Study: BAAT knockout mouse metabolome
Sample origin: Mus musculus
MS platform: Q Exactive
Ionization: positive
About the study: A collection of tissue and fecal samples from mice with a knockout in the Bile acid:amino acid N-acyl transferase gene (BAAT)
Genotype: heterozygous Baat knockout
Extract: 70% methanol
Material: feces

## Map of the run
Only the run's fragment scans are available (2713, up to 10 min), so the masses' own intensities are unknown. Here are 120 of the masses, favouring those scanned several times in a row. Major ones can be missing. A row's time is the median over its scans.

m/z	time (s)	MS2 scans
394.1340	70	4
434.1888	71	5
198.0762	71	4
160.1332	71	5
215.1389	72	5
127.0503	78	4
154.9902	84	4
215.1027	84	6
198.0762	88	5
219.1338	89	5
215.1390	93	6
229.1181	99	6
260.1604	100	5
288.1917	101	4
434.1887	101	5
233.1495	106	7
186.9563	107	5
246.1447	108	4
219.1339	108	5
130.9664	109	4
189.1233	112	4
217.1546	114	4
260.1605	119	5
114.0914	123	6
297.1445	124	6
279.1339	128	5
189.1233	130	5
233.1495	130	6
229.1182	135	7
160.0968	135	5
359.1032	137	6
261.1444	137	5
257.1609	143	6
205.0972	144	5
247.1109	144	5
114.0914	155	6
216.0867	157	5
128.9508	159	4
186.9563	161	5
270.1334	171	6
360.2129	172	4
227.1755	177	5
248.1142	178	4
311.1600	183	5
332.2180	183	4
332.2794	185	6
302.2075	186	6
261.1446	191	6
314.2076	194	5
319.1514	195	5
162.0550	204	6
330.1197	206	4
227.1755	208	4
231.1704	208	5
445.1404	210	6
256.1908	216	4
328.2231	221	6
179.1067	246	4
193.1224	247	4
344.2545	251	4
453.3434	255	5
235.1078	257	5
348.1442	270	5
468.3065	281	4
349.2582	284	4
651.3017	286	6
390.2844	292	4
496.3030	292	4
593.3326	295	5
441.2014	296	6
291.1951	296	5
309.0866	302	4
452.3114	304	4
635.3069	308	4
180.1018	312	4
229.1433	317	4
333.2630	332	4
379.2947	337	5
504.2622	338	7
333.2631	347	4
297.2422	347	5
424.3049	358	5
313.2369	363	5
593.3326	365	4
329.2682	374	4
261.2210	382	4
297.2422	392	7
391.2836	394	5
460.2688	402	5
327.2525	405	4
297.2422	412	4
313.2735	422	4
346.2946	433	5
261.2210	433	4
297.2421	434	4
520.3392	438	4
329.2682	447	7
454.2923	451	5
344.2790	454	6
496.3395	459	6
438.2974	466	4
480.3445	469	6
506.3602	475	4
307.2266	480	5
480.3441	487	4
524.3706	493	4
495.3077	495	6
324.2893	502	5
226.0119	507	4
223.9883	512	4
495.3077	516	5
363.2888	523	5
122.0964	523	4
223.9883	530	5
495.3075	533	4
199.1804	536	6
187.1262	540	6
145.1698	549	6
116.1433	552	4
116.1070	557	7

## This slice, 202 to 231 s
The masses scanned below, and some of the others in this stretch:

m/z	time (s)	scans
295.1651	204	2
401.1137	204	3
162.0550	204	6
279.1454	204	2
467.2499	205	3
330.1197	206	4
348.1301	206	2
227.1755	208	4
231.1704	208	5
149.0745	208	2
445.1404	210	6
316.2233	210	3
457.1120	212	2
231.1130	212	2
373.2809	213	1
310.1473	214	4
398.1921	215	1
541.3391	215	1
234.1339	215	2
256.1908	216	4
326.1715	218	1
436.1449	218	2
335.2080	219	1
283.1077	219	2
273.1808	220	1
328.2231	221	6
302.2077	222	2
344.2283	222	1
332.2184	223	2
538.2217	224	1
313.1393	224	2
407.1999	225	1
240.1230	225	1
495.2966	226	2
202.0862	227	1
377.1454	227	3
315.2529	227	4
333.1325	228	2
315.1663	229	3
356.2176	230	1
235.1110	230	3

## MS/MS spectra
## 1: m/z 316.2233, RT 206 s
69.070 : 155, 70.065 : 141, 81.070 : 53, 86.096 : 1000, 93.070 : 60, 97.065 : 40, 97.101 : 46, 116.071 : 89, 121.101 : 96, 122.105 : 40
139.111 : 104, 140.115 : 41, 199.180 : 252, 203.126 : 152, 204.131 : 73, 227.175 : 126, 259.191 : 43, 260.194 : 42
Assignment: C15H30N3O4+; most likely C15H29N3O4 as [M+H]+. No structure assigned. Confidence 0.85.
Assigned peaks:
69.070 C5H9+
70.065 C4H8N+
81.070 C6H9+
86.096 C5H12N+
93.070 C7H9+
97.065 C6H9O+
97.101 C7H13+
116.071 C5H10NO2+
121.101 C9H13+ (C6H17N3O4 lost)
139.111 C9H15O+ (C6H15N3O3 lost)
199.180 C11H23N2O+ (C4H7NO3 lost)
227.175 C12H23N2O2+ (C3H7NO2 lost)
259.191 C14H27O4+ (CH3N3 lost)

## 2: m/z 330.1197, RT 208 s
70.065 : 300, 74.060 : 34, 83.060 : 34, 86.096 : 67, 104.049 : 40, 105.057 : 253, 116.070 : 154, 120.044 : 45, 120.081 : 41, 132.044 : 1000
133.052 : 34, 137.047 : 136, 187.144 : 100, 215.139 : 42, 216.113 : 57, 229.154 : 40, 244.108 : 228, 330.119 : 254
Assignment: C15H16N5O4+; most likely C15H15N5O4 as [M+H]+. No structure assigned. Confidence 0.77.
Assigned peaks:
70.065 C4H8N+
105.057 C7H7N+•
116.070 C5H10NO2+
120.044 C7H6NO+
120.081 C8H10N+
132.044 C8H6NO+ (C7H10N4O3 lost)
137.047 C7H7NO2+•
216.113 C12H14N3O+ (C3H2N2O3 lost)
244.108 C13H14N3O2+ (C2H2N2O2 lost)
330.119 precursor

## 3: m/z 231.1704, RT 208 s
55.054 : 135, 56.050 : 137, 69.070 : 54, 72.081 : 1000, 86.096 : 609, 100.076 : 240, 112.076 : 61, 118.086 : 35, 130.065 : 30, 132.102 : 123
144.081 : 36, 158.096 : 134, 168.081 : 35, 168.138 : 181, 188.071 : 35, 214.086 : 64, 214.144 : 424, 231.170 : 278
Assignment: C11H23N2O3+; most likely C11H22N2O3 as [M+H]+. No structure assigned. Confidence 0.98. Class: Carboxylic acids and derivatives.
Assigned peaks:
55.054 C4H7+ (C7H16N2O3 lost)
56.050 C3H6N+ (C8H17NO3 lost)
69.070 C5H9+ (C6H14N2O3 lost)
72.081 C4H10N+ (C7H13NO3 lost)
86.096 C5H12N+ (C6H11NO3 lost)
100.076 C5H10NO+ (C6H13NO2 lost)
112.076 C6H10NO+ (C5H13NO2 lost)
132.102 C6H14NO2+ (C5H9NO lost)
168.138 C10H18NO+ (CH5NO2 lost)
214.144 C11H20NO3+ (NH3 lost)
231.170 precursor
Possible structures for C11H22N2O3 [M+H]+ (probability):
Valylleucine, CC(C)CC(NC(=O)C(N)C(C)C)C(=O)O 20%
ValylIsoleucine, CCC(C)C(NC(=O)C(N)C(C)C)C(=O)O 8%
2-(5-aminopentanoylamino)-4-methylpentanoic acid, CC(C)CC(NC(=O)CCCCN)C(=O)O 5%
not listed 67%

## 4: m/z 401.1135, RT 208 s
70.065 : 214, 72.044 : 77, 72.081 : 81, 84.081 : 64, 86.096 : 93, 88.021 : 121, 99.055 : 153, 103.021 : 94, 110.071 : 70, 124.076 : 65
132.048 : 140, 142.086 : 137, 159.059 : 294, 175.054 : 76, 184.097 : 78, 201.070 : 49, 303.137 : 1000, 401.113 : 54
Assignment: Tentatively S-acetylphosphopantotheine, CC(=O)SCCNC(=O)CCNC(=O)C(O)C(C)(C)COP(=O)(O)O (C13H25N2O8PS, [M+H]+). Confidence 0.67.
Assigned peaks:
70.065 C4H8N+
72.044 C3H6NO+
72.081 C4H10N+
84.081 C5H10N+
86.096 C5H12N+
88.021 C3H6NS+
99.055 C4H7N2O+
103.021 C4H7OS+
124.076 C7H10NO+
132.048 C5H10NOS+
142.086 C7H12NO2+
159.059 C6H11N2OS+
175.054 C6H11N2O2S+
184.097 C9H14NO3+
303.137 C13H23N2O4S+ (H3PO4 lost)
401.113 precursor
Possible structures for C13H25N2O8PS [M+H]+ (probability):
S-acetylphosphopantotheine, CC(=O)SCCNC(=O)CCNC(=O)C(O)C(C)(C)COP(=O)(O)O 67%
not listed 33%

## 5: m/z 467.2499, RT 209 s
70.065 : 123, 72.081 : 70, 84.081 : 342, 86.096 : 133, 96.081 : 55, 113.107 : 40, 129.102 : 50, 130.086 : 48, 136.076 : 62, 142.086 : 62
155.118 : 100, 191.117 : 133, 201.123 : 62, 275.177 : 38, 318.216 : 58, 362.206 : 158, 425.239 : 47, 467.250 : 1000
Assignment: C22H35N4O7+; most likely C22H34N4O7 as [M+H]+. No structure assigned. This scan alone may not settle the call. Confidence 0.71.
Assigned peaks:
70.065 C4H8N+
72.081 C4H10N+
84.081 C5H10N+
86.096 C5H12N+
96.081 C6H10N+
113.107 C6H13N2+
129.102 C6H13N2O+
130.086 C6H12NO2+
136.076 C8H10NO+
142.086 C7H12NO2+
155.118 C8H15N2O+
191.117 C11H15N2O+
201.123 C9H17N2O3+
318.216 C18H28N3O2+ (C4H7NO5 lost)
362.206 C19H28N3O4+ (C3H7NO3 lost)
425.239 C20H33N4O6+ (C2H2O lost)
467.250 precursor

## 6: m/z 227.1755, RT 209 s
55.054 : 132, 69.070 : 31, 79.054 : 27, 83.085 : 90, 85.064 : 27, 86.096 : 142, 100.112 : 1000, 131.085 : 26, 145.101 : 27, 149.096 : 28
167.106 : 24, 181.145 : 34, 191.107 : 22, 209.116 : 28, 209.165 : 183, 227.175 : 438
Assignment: Ion formula probably C12H23N2O2+. Confidence 0.86.
Assigned peaks:
55.054 C4H7+ (C8H16N2O2 lost)
83.085 C6H11+ (C6H12N2O2 lost)
86.096 C5H12N+ (C7H11NO2 lost)
100.112 C6H14N+ (C6H9NO2 lost)
209.165 C12H21N2O+ (H2O lost)
227.175 precursor

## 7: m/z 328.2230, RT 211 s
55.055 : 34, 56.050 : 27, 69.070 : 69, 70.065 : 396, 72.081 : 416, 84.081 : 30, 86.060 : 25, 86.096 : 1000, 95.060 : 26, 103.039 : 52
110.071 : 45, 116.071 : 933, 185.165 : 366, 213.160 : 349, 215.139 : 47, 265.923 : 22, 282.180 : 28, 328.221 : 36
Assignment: C16H30N3O4+; most likely C16H29N3O4 as [M+H]+. No structure assigned. Confidence 0.98.
Assigned peaks:
69.070 C5H9+
70.065 C4H8N+
72.081 C4H10N+
86.096 C5H12N+
103.039 C4H7O3+
110.071 C5H8N3+
116.071 C5H10NO2+
185.165 C10H21N2O+ (C6H9NO3 lost)
213.160 C11H21N2O2+ (C5H9NO2 lost)
215.139 C10H19N2O3+ (C6H11NO lost)
328.221 precursor
Possible structures for C16H29N3O4 [M+H]+ (probability):
Ile-Val-Pro, CCC(C)C(N)C(=O)NC(C(=O)N1CCCC1C(=O)O)C(C)C 10%
Val-Ile-Pro, CCC(C)C(NC(=O)C(N)C(C)C)C(=O)N1CCCC1C(=O)O 8%
Leu-Val-Pro, CC(C)CC(N)C(=O)NC(C(=O)N1CCCC1C(=O)O)C(C)C 6%
Val-Leu-Pro, CC(C)CC(NC(=O)C(N)C(C)C)C(=O)N1CCCC1C(=O)O 4%
not listed 72%

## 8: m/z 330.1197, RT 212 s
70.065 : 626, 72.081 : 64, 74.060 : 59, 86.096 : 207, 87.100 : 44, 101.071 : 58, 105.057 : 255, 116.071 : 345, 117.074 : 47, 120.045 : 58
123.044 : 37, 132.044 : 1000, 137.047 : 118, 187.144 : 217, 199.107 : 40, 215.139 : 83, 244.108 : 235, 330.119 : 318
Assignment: C15H16N5O4+; most likely C15H15N5O4 as [M+H]+. No structure assigned. Confidence 0.75.
Assigned peaks:
70.065 C4H8N+
72.081 C4H10N+
74.060 C3H8NO+
101.071 C4H9N2O+
105.057 C7H7N+•
116.071 C5H10NO2+
120.045 C7H6NO+
132.044 C8H6NO+ (C7H10N4O3 lost)
137.047 C7H7NO2+•
244.108 C13H14N3O2+ (C2H2N2O2 lost)
330.119 precursor

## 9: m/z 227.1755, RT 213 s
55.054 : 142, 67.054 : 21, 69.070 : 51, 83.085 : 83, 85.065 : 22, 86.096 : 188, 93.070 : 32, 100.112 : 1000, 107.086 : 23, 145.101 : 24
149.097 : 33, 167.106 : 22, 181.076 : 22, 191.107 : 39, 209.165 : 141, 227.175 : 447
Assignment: Ion formula probably C12H23N2O2+. Confidence 0.86.
Assigned peaks:
55.054 C4H7+ (C8H16N2O2 lost)
69.070 C5H9+ (C7H14N2O2 lost)
83.085 C6H11+ (C6H12N2O2 lost)
86.096 C5H12N+ (C7H11NO2 lost)
100.112 C6H14N+ (C6H9NO2 lost)
209.165 C12H21N2O+ (H2O lost)
227.175 precursor

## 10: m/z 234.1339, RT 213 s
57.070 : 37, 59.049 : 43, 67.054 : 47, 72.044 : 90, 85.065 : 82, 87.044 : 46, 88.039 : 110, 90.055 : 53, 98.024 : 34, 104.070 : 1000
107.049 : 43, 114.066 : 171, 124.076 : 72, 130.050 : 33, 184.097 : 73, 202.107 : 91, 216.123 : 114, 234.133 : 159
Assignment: Tentatively Methyl pantothenate, COC(=O)CCNC(=O)C(O)C(C)(C)CO (C10H19NO5, [M+H]+). Confidence 0.63. Class: Carboxylic acids and derivatives.
Assigned peaks:
59.049 C3H7O+ (C7H13NO4 lost)
67.054 C5H7+ (C5H13NO5 lost)
72.044 C3H6NO+ (C7H14O4 lost)
85.065 C5H9O+ (C5H11NO4 lost)
87.044 C4H7O2+ (C6H13NO3 lost)
88.039 C3H6NO2+ (C7H14O3 lost)
90.055 C3H8NO2+ (C7H12O3 lost)
104.070 C4H10NO2+ (C6H10O3 lost)
107.049 C7H7O+
124.076 C7H10NO+
184.097 C9H14NO3+
202.107 C9H16NO4+ (CH4O lost)
216.123 C10H18NO4+ (H2O lost)
234.133 precursor
Possible structures for C10H19NO5 [M+H]+ (probability):
Methyl pantothenate, COC(=O)CCNC(=O)C(O)C(C)(C)CO 63%
not listed 37%

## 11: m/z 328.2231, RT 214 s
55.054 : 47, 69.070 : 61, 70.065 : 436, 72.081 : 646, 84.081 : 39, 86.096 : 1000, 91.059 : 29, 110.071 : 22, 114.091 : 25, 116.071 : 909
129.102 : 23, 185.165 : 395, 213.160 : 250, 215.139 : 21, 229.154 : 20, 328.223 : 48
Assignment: C16H30N3O4+; most likely C16H29N3O4 as [M+H]+. No structure assigned. Confidence 0.98.
Assigned peaks:
55.054 C4H7+
69.070 C5H9+
70.065 C4H8N+
72.081 C4H10N+
86.096 C5H12N+
116.071 C5H10NO2+
185.165 C10H21N2O+ (C6H9NO3 lost)
213.160 C11H21N2O2+ (C5H9NO2 lost)
328.223 precursor
Possible structures for C16H29N3O4 [M+H]+ (probability):
Ile-Val-Pro, CCC(C)C(N)C(=O)NC(C(=O)N1CCCC1C(=O)O)C(C)C 10%
Val-Ile-Pro, CCC(C)C(NC(=O)C(N)C(C)C)C(=O)N1CCCC1C(=O)O 8%
Leu-Val-Pro, CC(C)CC(N)C(=O)NC(C(=O)N1CCCC1C(=O)O)C(C)C 6%
Val-Leu-Pro, CC(C)CC(NC(=O)C(N)C(C)C)C(=O)N1CCCC1C(=O)O 4%
not listed 72%

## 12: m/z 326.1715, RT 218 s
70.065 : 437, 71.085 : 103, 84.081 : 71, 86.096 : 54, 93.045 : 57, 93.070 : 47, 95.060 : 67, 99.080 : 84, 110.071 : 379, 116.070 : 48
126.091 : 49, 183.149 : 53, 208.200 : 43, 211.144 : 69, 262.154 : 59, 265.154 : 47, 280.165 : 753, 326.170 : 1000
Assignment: Losses from the precursor: CH2O2 to 280.165. Candidate ion formulas, none certain: C15H24N3O5+ 0.54. The first would be C15H23N3O5 as [M+H]+. Assuming C15H24N3O5+: fragments: 280.165 C14H22N3O3+, 265.154 C14H21N2O3+, 211.144 C11H19N2O2+, 183.149 C10H19N2O+, 126.091 C7H12NO+, 116.070 C5H10NO2+, 110.071 C5H8N3+, 99.080 C6H11O+, 95.060 C5H7N2+, 93.070 C7H9+, 93.045 C5H5N2+, 86.096 C5H12N+, 84.081 C5H10N+, 71.085 C5H11+, 70.065 C4H8N+.

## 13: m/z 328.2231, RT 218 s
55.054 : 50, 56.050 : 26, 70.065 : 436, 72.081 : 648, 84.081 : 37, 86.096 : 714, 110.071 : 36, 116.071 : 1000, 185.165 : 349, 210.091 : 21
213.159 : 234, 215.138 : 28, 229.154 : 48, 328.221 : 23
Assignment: C16H30N3O4+; most likely C16H29N3O4 as [M+H]+. No structure assigned. Confidence 0.98. Class: Carboxylic acids and derivatives.
Assigned peaks:
55.054 C4H7+
70.065 C4H8N+
72.081 C4H10N+
86.096 C5H12N+
116.071 C5H10NO2+
185.165 C10H21N2O+ (C6H9NO3 lost)
213.159 C11H21N2O2+ (C5H9NO2 lost)
229.154 C11H21N2O3+ (C5H9NO lost)
328.221 precursor
Possible structures for C16H29N3O4 [M+H]+ (probability):
Ile-Val-Pro, CCC(C)C(N)C(=O)NC(C(=O)N1CCCC1C(=O)O)C(C)C 10%
Val-Ile-Pro, CCC(C)C(NC(=O)C(N)C(C)C)C(=O)N1CCCC1C(=O)O 8%
Leu-Val-Pro, CC(C)CC(N)C(=O)NC(C(=O)N1CCCC1C(=O)O)C(C)C 6%
Val-Leu-Pro, CC(C)CC(NC(=O)C(N)C(C)C)C(=O)N1CCCC1C(=O)O 4%
not listed 72%

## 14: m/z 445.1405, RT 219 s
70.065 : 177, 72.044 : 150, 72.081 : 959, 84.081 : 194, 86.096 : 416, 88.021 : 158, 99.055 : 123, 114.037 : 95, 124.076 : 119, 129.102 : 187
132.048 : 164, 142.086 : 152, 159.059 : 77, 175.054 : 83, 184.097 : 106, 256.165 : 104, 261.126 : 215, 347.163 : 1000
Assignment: C15H30N2O9PS+; most likely C15H29N2O9PS as [M+H]+. No structure assigned. Confidence 0.80.
Assigned peaks:
70.065 C4H8N+
72.044 C3H6NO+
72.081 C4H10N+
84.081 C5H10N+
86.096 C5H12N+
88.021 C3H6NS+
99.055 C4H7N2O+
114.037 C5H8NS+
124.076 C7H10NO+
129.102 C6H13N2O+
132.048 C5H10NOS+
142.086 C7H12NO2+
159.059 C6H11N2OS+
184.097 C9H14NO3+
261.126 C11H21N2O3S+ (C4H9O6P lost)
347.163 C15H27N2O5S+ (H3PO4 lost)
Possible structures for C15H29N2O9PS [M+H]+ (probability):
CC(O)CC(=O)SCCNC(=O)CCNC(=O)C(O)C(C)(C)COP(=O)(O)O (in silico) 12%
not listed 88%

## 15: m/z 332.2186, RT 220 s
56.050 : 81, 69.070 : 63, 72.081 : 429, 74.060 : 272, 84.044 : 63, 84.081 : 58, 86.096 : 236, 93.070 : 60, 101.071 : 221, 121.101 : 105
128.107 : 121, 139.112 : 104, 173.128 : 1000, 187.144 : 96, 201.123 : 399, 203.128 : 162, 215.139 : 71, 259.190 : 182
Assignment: C15H30N3O5+; most likely C15H29N3O5 as [M+H]+. No structure assigned. Confidence 0.95.
Assigned peaks:
56.050 C3H6N+
69.070 C5H9+
72.081 C4H10N+
74.060 C3H8NO+
84.044 C4H6NO+
84.081 C5H10N+
86.096 C5H12N+
93.070 C7H9+
101.071 C4H9N2O+
121.101 C9H13+
128.107 C7H14NO+
139.112 C9H15O+ (C6H15N3O4 lost)
173.128 C8H17N2O2+ (C7H13NO3 lost)
187.144 C9H19N2O2+ (C6H11NO3 lost)
201.123 C9H17N2O3+ (C6H13NO2 lost)
203.128 C10H19O4+ (C5H11N3O lost)
215.139 C10H19N2O3+ (C5H11NO2 lost)
259.190 C14H27O4+ (CH3N3O lost)
Possible structures for C15H29N3O5 [M+H]+ (probability):
Thr-Val-Leu, CC(C)CC(NC(=O)C(NC(=O)C(N)C(C)O)C(C)C)C(=O)O 20%
Thr-Val-Ile, CCC(C)C(NC(=O)C(NC(=O)C(N)C(C)O)C(C)C)C(=O)O 14%
not listed 66%

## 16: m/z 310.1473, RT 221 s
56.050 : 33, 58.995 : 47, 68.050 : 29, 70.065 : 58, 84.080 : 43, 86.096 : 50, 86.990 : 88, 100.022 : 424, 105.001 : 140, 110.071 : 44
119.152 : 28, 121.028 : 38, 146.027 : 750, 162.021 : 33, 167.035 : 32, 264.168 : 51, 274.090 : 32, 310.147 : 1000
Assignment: Candidate ion formulas, none certain: C16H24NO3S+ 0.59. The first would be C16H23NO3S as [M+H]+. Assuming C16H24NO3S+: assigned product ions: 162.021 C5H8NO3S+, 146.027 C5H8NO2S+, 121.028 C7H5O2+, 105.001 C3H5O2S+, 100.022 C4H6NS+, 86.990 C3H3OS+, 86.096 C5H12N+, 84.080 C5H10N+, 70.065 C4H8N+, 58.995 C2H3S+, 56.050 C3H6N+.

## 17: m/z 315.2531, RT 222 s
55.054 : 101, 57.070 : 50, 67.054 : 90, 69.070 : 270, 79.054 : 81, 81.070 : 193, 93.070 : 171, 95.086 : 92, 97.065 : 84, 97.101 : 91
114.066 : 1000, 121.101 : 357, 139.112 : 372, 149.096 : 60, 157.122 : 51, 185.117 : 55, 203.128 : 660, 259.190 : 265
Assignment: Likely Dibutyl sebacate, CCCCOC(=O)CCCCCCCCC(=O)OCCCC (C18H34O4, [M+H]+). Confidence 0.89.
Assigned peaks:
55.054 C4H7+
57.070 C4H9+ (*CCCC)
67.054 C5H7+
69.070 C5H9+
79.054 C6H7+
81.070 C6H9+
93.070 C7H9+
95.086 C7H11+
97.065 C6H9O+
97.101 C7H13+
121.101 C9H13+
139.112 C9H15O+ (C9H20O3 lost)
149.096 C10H13O+
157.122 C9H17O2+ (*CCCCC(=O)OCCCC)
185.117 C10H17O3+ (C8H18O lost)
203.128 C10H19O4+ (C8H16 lost)
259.190 C14H27O4+ (*OC(=O)CCCCCCCCC(=O)OCCCC)
Possible structures for C18H34O4 [M+H]+ (probability):
Dibutyl sebacate, CCCCOC(=O)CCCCCCCCC(=O)OCCCC 89%
not listed 11%

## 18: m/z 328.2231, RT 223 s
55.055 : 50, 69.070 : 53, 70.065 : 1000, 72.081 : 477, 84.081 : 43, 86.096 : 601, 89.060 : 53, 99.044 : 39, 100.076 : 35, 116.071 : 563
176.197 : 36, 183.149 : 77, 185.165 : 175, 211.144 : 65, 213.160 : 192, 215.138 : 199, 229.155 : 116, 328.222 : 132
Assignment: C16H30N3O4+; most likely C16H29N3O4 as [M+H]+. No structure assigned. Confidence 0.99.
Assigned peaks:
55.055 C4H7+
69.070 C5H9+
70.065 C4H8N+
72.081 C4H10N+
84.081 C5H10N+
86.096 C5H12N+
116.071 C5H10NO2+
183.149 C10H19N2O+ (C6H11NO3 lost)
185.165 C10H21N2O+ (C6H9NO3 lost)
211.144 C11H19N2O2+ (C5H11NO2 lost)
213.160 C11H21N2O2+ (C5H9NO2 lost)
215.138 C10H19N2O3+ (C6H11NO lost)
229.155 C11H21N2O3+ (C5H9NO lost)
328.222 precursor
Possible structures for C16H29N3O4 [M+H]+ (probability):
Ile-Val-Pro, CCC(C)C(N)C(=O)NC(C(=O)N1CCCC1C(=O)O)C(C)C 14%
Leu-Val-Pro, CC(C)CC(N)C(=O)NC(C(=O)N1CCCC1C(=O)O)C(C)C 6%
Val-Ile-Pro, CCC(C)C(NC(=O)C(N)C(C)C)C(=O)N1CCCC1C(=O)O 6%
not listed 74%

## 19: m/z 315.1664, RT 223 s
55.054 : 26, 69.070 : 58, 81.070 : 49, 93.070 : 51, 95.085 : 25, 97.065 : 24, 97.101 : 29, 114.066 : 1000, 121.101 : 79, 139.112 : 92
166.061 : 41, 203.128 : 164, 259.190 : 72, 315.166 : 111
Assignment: Ion formula probably C13H23N4O5+. This spectrum alone may not be enough to confirm it. Confidence 0.57.
Assigned peaks:
69.070 C5H9+
81.070 C6H9+
93.070 C7H9+
114.066 C4H8N3O+
121.101 C9H13+ (C4H10N4O5 lost)
139.112 C9H15O+ (C4H8N4O4 lost)
166.061 C7H8N3O2+ (C6H15NO3 lost)
203.128 C10H19O4+ (C3H4N4O lost)
315.166 precursor

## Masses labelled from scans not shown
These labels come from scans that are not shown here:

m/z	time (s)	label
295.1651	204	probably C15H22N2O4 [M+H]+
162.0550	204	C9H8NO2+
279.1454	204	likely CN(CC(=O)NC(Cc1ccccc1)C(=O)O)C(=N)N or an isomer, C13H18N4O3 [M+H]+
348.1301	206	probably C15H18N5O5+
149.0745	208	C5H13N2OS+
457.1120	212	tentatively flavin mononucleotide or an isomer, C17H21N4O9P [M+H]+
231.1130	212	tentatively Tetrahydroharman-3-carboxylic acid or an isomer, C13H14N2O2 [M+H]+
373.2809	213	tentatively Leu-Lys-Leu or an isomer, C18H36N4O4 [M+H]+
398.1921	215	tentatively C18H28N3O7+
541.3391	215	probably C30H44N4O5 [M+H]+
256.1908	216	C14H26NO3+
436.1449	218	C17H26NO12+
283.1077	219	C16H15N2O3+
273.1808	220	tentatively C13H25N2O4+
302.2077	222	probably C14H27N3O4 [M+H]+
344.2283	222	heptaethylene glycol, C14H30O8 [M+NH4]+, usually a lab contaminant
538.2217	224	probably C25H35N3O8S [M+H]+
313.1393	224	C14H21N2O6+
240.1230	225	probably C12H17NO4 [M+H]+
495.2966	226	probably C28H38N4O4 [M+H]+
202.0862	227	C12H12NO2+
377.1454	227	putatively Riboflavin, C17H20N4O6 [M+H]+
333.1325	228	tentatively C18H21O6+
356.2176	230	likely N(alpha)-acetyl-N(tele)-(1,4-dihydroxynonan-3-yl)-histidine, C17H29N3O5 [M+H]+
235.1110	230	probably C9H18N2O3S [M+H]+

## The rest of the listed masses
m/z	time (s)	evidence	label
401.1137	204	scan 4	tentatively S-acetylphosphopantotheine, C13H25N2O8PS [M+H]+
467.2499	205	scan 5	probably C22H34N4O7 [M+H]+
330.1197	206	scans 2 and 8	probably C15H15N5O4 [M+H]+
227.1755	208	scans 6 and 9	tentatively C12H23N2O2+
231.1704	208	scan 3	probably C11H22N2O3 [M+H]+
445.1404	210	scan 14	probably C15H29N2O9PS [M+H]+
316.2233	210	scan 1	probably C15H29N3O4 [M+H]+
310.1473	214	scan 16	unlabelled
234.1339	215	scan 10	tentatively Methyl pantothenate, C10H19NO5 [M+H]+
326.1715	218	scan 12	unlabelled
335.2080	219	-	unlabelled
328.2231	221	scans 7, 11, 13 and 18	probably C16H29N3O4 [M+H]+
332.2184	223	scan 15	probably C15H29N3O5 [M+H]+
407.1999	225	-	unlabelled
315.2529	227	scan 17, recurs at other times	likely Dibutyl sebacate, C18H34O4 [M+H]+, usually a lab contaminant (perhaps background, or a peak's tail)
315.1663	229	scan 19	tentatively C13H23N4O5+